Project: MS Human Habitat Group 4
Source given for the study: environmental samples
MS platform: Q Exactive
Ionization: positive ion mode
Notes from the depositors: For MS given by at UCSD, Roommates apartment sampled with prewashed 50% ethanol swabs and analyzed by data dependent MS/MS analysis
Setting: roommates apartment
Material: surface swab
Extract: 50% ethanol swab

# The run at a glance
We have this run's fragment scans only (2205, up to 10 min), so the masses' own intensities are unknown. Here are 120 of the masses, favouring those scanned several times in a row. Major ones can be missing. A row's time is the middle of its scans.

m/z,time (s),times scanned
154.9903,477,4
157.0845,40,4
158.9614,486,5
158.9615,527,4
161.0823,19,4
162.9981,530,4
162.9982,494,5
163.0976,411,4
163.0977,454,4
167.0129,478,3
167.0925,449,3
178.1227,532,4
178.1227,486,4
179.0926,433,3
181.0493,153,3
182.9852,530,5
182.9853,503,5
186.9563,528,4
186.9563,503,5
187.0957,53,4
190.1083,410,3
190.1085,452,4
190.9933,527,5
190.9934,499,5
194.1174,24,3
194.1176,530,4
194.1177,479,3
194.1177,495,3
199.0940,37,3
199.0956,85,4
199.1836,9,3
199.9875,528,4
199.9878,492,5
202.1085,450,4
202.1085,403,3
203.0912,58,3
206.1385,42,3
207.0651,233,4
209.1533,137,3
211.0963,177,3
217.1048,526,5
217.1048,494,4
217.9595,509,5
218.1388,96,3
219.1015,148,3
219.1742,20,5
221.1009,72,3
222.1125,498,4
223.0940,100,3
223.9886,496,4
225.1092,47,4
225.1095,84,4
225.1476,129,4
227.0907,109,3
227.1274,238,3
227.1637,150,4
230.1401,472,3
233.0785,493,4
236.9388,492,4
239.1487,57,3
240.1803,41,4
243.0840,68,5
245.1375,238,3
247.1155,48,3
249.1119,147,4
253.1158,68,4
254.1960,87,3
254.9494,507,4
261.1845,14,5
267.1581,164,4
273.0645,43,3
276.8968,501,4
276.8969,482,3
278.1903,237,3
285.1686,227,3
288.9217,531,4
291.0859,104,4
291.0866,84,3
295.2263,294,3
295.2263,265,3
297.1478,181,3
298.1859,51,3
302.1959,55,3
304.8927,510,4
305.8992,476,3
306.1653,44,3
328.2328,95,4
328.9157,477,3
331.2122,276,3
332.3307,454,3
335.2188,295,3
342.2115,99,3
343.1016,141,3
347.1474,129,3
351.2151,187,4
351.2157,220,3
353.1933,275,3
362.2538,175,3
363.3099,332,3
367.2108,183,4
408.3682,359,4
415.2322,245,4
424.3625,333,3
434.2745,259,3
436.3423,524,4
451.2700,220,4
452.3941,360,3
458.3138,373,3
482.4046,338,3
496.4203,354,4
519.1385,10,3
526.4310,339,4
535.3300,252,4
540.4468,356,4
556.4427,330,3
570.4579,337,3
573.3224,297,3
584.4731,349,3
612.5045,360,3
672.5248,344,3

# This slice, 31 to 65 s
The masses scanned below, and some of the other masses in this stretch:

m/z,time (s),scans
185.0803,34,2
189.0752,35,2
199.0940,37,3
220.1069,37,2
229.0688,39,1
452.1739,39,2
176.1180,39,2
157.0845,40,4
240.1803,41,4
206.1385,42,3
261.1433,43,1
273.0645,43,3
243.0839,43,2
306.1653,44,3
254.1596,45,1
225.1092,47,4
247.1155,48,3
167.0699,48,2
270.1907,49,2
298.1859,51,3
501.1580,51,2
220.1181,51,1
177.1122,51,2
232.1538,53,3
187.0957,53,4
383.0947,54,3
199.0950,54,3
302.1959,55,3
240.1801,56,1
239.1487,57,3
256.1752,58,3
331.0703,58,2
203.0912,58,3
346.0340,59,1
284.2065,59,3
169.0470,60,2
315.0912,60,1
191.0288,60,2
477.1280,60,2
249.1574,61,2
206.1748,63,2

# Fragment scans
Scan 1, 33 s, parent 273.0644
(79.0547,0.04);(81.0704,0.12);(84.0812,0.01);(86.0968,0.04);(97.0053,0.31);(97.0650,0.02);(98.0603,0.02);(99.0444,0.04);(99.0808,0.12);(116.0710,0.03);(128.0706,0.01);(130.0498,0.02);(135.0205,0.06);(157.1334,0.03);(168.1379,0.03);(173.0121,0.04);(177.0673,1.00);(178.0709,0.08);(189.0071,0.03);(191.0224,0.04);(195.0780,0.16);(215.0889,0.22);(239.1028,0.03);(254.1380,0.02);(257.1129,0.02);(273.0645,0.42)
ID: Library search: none. No confident formula. Low-mass fragments fit 99.0808 C6H11O+, 81.0704 C6H9+.

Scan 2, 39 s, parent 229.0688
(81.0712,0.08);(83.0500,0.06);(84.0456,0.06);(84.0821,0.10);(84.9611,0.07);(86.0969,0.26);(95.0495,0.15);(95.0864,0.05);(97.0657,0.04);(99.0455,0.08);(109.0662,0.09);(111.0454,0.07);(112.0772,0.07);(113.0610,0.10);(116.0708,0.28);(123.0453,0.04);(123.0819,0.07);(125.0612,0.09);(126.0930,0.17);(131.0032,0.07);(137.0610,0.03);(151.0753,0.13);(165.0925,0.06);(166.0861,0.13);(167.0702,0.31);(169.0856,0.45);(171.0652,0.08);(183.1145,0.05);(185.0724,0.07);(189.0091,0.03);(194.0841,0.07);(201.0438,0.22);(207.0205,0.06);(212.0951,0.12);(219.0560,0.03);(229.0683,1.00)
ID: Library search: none. No confident formula. Low-mass fragments fit 97.0657 C6H9O+, 83.0500 C5H7O+.

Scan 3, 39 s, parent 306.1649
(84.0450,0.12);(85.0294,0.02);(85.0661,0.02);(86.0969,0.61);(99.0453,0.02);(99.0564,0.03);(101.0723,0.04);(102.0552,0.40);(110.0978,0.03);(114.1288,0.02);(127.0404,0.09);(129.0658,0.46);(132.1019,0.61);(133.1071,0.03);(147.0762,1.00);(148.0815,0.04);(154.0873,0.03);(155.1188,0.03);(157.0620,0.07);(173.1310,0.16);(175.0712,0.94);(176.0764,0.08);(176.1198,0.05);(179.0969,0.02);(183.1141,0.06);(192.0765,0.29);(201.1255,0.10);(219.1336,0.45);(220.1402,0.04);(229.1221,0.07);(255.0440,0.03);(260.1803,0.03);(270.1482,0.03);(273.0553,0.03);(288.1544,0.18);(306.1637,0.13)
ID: C12H24N3O6+; most likely C12H23N3O6 as [M+H]+. No structure assigned. Estimated probability 0.97. Class: Polypeptides.
Possible structures for C12H23N3O6 [M+H]+ (probability):
49% Ser-Ser-Leu, CC(C)CC(NC(=O)C(CO)NC(=O)C(N)CO)C(=O)O
10% Ser-Ser-Ile, CCC(C)C(NC(=O)C(CO)NC(=O)C(N)CO)C(=O)O
41% not listed

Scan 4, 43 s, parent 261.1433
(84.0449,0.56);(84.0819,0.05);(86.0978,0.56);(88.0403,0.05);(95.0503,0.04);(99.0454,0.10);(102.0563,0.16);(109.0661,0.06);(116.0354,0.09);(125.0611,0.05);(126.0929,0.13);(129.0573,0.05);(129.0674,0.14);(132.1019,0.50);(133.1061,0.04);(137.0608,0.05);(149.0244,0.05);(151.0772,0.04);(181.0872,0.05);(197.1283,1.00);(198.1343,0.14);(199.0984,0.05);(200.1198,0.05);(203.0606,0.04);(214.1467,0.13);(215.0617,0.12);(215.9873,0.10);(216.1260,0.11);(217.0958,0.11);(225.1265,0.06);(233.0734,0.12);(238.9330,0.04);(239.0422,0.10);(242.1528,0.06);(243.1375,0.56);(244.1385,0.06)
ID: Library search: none. No confident formula. Mass differences fit CH2O2 + H2O to 197.1283, C5H7NO3 to 132.1019. Low-mass fragments fit 84.0449 C4H6NO+. Possible markers: 84.0449 (glutamate or glutamine fragment).

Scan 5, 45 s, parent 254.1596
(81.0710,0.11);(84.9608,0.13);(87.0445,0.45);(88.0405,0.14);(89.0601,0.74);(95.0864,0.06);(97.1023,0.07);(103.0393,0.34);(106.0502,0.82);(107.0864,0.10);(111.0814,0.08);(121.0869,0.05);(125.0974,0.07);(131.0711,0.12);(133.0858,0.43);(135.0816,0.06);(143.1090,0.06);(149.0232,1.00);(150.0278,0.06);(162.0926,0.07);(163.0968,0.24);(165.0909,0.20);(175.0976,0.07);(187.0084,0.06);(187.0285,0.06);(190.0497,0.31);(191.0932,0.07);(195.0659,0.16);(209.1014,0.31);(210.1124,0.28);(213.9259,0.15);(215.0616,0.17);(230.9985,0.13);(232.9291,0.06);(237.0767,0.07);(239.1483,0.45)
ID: Ion formula C10H24NO6+; adduct and structure open. This scan alone may not settle the call. Estimated probability 0.95.

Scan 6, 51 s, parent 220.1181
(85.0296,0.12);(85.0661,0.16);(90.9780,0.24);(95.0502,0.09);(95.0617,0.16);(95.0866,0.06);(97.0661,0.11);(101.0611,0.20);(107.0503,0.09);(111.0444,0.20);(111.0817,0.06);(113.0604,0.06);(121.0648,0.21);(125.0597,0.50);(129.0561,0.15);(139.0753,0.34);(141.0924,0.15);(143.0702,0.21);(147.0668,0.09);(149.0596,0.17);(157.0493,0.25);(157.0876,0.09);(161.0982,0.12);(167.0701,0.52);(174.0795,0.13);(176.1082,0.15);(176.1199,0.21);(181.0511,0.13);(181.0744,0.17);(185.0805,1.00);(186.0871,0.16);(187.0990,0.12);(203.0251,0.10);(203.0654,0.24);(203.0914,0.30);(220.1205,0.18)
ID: Fragment formulas: 185.0805 C9H13O4+, 167.0701 C9H11O3+. C9H18NO5+; most likely C9H14O5 as [M+NH4]+. No structure assigned. Estimated probability 0.94.

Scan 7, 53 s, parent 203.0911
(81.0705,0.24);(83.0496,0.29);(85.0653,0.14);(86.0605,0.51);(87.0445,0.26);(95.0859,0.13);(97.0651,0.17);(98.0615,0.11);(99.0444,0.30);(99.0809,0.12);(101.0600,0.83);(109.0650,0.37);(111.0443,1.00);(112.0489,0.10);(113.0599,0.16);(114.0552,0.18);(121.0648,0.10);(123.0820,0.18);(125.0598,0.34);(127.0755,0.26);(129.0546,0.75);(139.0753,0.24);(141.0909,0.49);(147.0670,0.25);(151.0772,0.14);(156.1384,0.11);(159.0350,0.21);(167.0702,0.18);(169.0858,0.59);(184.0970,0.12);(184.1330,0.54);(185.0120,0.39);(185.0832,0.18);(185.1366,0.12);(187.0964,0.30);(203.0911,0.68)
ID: Ion formula C9H15O5+; adduct and structure open. Estimated probability 0.98.

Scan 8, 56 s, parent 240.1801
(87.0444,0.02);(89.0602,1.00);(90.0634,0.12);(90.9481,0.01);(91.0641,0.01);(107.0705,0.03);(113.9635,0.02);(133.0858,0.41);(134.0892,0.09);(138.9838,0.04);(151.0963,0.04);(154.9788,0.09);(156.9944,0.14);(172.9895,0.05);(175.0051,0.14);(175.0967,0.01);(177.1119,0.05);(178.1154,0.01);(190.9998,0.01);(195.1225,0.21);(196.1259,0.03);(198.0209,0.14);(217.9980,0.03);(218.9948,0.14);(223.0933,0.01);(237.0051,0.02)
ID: Tentatively 3,6,9,12-Tetraoxatetradecan-1-ol, CCOCCOCCOCCOCCO (C10H22O5, [M+NH4]+). This scan alone may not settle the call. Estimated probability 0.68.
Possible structures for C10H22O5 [M+NH4]+ (probability):
68% 3,6,9,12-Tetraoxatetradecan-1-ol, CCOCCOCCOCCOCCO
32% not listed

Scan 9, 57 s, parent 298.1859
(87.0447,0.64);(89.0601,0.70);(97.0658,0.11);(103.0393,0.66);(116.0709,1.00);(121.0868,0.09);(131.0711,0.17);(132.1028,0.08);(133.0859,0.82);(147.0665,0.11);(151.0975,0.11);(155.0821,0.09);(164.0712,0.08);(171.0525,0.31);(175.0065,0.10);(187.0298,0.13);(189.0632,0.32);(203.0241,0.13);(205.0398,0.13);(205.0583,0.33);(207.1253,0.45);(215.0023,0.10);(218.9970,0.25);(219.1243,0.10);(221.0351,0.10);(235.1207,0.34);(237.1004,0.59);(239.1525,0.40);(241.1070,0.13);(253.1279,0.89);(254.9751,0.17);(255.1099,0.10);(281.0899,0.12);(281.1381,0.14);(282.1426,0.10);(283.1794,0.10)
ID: Fragment formulas: 253.1279 C10H21O7+, 103.0393 C4H7O3+, 89.0601 C4H9O2+, 87.0447 C4H7O2+. Best ion formula, uncertain: C12H28NO7+. Estimated probability 0.59.

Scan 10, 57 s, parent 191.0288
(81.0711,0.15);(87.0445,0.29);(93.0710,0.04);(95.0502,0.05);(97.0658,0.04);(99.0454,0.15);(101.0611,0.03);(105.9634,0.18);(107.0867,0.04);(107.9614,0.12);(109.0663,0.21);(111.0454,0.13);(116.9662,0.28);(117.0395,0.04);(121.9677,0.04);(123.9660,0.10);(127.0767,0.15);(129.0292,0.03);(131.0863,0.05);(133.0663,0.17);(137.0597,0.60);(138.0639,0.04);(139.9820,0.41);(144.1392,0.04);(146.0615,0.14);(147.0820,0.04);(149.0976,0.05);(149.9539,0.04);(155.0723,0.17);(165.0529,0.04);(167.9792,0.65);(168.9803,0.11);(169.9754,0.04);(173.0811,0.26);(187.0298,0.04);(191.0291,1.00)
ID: Reads as calcium adduct ion (CaC5H13NO2S+). Estimated probability 0.54.

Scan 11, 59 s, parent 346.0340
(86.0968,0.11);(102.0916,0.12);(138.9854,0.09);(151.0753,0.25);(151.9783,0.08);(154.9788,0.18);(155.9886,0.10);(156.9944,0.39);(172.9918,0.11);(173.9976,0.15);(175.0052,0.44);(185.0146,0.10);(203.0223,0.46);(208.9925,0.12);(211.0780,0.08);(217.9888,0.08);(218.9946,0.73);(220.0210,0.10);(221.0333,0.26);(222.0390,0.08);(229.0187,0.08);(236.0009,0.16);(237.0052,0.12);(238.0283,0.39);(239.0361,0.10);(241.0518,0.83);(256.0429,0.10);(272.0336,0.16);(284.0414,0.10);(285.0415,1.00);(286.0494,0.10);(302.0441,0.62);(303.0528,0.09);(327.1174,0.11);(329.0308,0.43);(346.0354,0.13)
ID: Reads as iron adduct ion (FeC12H18O8+). Estimated probability 0.85.

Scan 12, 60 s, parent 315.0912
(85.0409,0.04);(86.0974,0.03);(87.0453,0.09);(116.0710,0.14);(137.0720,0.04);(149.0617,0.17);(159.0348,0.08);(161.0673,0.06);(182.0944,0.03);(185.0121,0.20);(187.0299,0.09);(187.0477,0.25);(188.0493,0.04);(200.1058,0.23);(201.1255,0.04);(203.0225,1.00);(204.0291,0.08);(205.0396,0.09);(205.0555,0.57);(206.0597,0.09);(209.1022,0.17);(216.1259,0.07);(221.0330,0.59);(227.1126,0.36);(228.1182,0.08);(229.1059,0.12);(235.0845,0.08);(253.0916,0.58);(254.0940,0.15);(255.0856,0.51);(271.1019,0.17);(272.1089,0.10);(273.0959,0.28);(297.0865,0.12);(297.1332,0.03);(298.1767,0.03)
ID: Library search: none. No confident formula. Mass differences fit CO2 to 271.1019.

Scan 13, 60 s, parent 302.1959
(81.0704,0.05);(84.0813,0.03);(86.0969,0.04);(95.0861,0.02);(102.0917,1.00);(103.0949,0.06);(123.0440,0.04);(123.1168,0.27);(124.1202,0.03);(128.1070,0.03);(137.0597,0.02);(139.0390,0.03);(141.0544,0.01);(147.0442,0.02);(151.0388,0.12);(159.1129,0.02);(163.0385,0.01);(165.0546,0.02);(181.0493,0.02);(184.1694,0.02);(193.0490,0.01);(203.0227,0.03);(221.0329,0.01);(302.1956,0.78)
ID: Likely CC1(C)CC(OC(=O)CCC(=O)O)CC(C)(C)N1CCO (C15H27NO5, [M+H]+). Estimated probability 0.71.
Possible structures for C15H27NO5 [M+H]+ (probability):
71% CC1(C)CC(OC(=O)CCC(=O)O)CC(C)(C)N1CCO
29% not listed

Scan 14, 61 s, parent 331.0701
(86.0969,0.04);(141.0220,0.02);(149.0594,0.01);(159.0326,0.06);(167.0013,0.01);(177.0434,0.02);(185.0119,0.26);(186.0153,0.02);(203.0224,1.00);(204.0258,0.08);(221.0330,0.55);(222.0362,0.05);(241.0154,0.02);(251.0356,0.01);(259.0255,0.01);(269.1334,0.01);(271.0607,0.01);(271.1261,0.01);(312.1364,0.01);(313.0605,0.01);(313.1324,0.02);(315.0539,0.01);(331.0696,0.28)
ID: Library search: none. Candidate ion formulas, none certain: C12H16N2O7P+ 0.09. Mass differences fit C6H10O4 to 185.0119.

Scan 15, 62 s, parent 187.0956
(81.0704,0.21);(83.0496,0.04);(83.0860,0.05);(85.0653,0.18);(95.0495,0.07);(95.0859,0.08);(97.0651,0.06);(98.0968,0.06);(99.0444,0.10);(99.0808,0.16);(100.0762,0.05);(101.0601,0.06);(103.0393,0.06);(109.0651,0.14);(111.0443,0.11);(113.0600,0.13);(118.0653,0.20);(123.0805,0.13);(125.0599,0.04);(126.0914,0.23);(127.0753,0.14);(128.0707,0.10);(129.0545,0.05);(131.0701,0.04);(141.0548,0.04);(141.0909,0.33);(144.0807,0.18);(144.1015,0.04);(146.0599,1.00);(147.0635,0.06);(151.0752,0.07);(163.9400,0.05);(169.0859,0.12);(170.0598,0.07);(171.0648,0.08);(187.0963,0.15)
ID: C9H15O4+; most likely C9H14O4 as [M+H]+. No structure assigned.

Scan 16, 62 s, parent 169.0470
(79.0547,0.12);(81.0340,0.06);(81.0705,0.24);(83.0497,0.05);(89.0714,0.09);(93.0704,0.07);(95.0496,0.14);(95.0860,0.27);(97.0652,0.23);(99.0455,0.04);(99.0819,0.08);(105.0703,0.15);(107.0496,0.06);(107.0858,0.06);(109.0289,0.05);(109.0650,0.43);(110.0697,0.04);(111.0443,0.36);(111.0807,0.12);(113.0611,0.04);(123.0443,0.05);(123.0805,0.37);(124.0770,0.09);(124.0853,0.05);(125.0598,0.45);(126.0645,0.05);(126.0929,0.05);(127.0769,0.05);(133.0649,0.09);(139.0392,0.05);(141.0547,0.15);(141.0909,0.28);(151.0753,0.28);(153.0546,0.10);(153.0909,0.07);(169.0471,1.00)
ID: Best ion formula, uncertain: C6H10NaO4+. This scan alone may not settle the call.

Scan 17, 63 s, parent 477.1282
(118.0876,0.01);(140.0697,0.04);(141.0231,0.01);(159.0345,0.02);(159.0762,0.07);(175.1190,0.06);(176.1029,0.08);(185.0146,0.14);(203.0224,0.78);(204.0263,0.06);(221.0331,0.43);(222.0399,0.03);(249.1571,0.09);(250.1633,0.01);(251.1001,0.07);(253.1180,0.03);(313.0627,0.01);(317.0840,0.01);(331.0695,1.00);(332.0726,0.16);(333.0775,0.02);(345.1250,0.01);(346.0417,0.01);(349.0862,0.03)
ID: Reads as metal adduct ion. Estimated probability 0.73.

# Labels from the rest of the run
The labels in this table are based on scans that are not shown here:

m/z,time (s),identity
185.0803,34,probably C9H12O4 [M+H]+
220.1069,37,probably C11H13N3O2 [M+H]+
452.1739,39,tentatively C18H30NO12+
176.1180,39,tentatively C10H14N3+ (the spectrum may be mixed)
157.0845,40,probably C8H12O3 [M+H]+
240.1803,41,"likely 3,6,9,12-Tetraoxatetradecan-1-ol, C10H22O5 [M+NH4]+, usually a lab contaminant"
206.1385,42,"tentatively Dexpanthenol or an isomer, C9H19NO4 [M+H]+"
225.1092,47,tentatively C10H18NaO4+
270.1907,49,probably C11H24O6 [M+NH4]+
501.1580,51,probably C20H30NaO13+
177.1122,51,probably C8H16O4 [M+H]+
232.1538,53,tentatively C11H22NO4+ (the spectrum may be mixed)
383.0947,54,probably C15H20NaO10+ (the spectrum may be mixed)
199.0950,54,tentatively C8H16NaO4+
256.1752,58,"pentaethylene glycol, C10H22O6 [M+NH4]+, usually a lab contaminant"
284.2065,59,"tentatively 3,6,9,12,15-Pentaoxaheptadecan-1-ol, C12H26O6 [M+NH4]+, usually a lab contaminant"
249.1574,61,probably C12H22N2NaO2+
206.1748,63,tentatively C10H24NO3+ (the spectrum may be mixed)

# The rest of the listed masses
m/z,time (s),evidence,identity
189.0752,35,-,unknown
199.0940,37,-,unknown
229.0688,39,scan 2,unknown
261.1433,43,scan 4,unknown
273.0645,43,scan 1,unknown
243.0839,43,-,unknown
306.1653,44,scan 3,probably C12H23N3O6 [M+H]+
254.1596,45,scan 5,probably C10H24NO6+
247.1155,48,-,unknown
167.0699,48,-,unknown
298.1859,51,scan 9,tentatively C12H28NO7+
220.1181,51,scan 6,probably C9H14O5 [M+NH4]+
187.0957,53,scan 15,probably C9H14O4 [M+H]+
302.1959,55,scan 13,"likely CC1(C)CC(OC(=O)CCC(=O)O)CC(C)(C)N1CCO, C15H27NO5 [M+H]+, usually a lab contaminant"
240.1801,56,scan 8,"tentatively 3,6,9,12-Tetraoxatetradecan-1-ol, C10H22O5 [M+NH4]+, usually a lab contaminant"
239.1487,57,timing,"probably [M+H]+ of the molecule that gives 256.1752 (pentaethylene glycol), usually a lab contaminant"
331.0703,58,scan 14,unknown
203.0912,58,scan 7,C9H15O5+
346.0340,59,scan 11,probably an iron adduct ion
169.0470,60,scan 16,tentatively C6H10NaO4+
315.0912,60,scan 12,unknown
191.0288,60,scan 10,probably a calcium adduct ion
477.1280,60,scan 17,probably a metal adduct ion

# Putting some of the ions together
- At 58 s, 2 masses probably come from one molecule, pentaethylene glycol (C10H22O6), usually a lab contaminant: 256.1752 [M+NH4]+ and 239.1487 [M+H]+.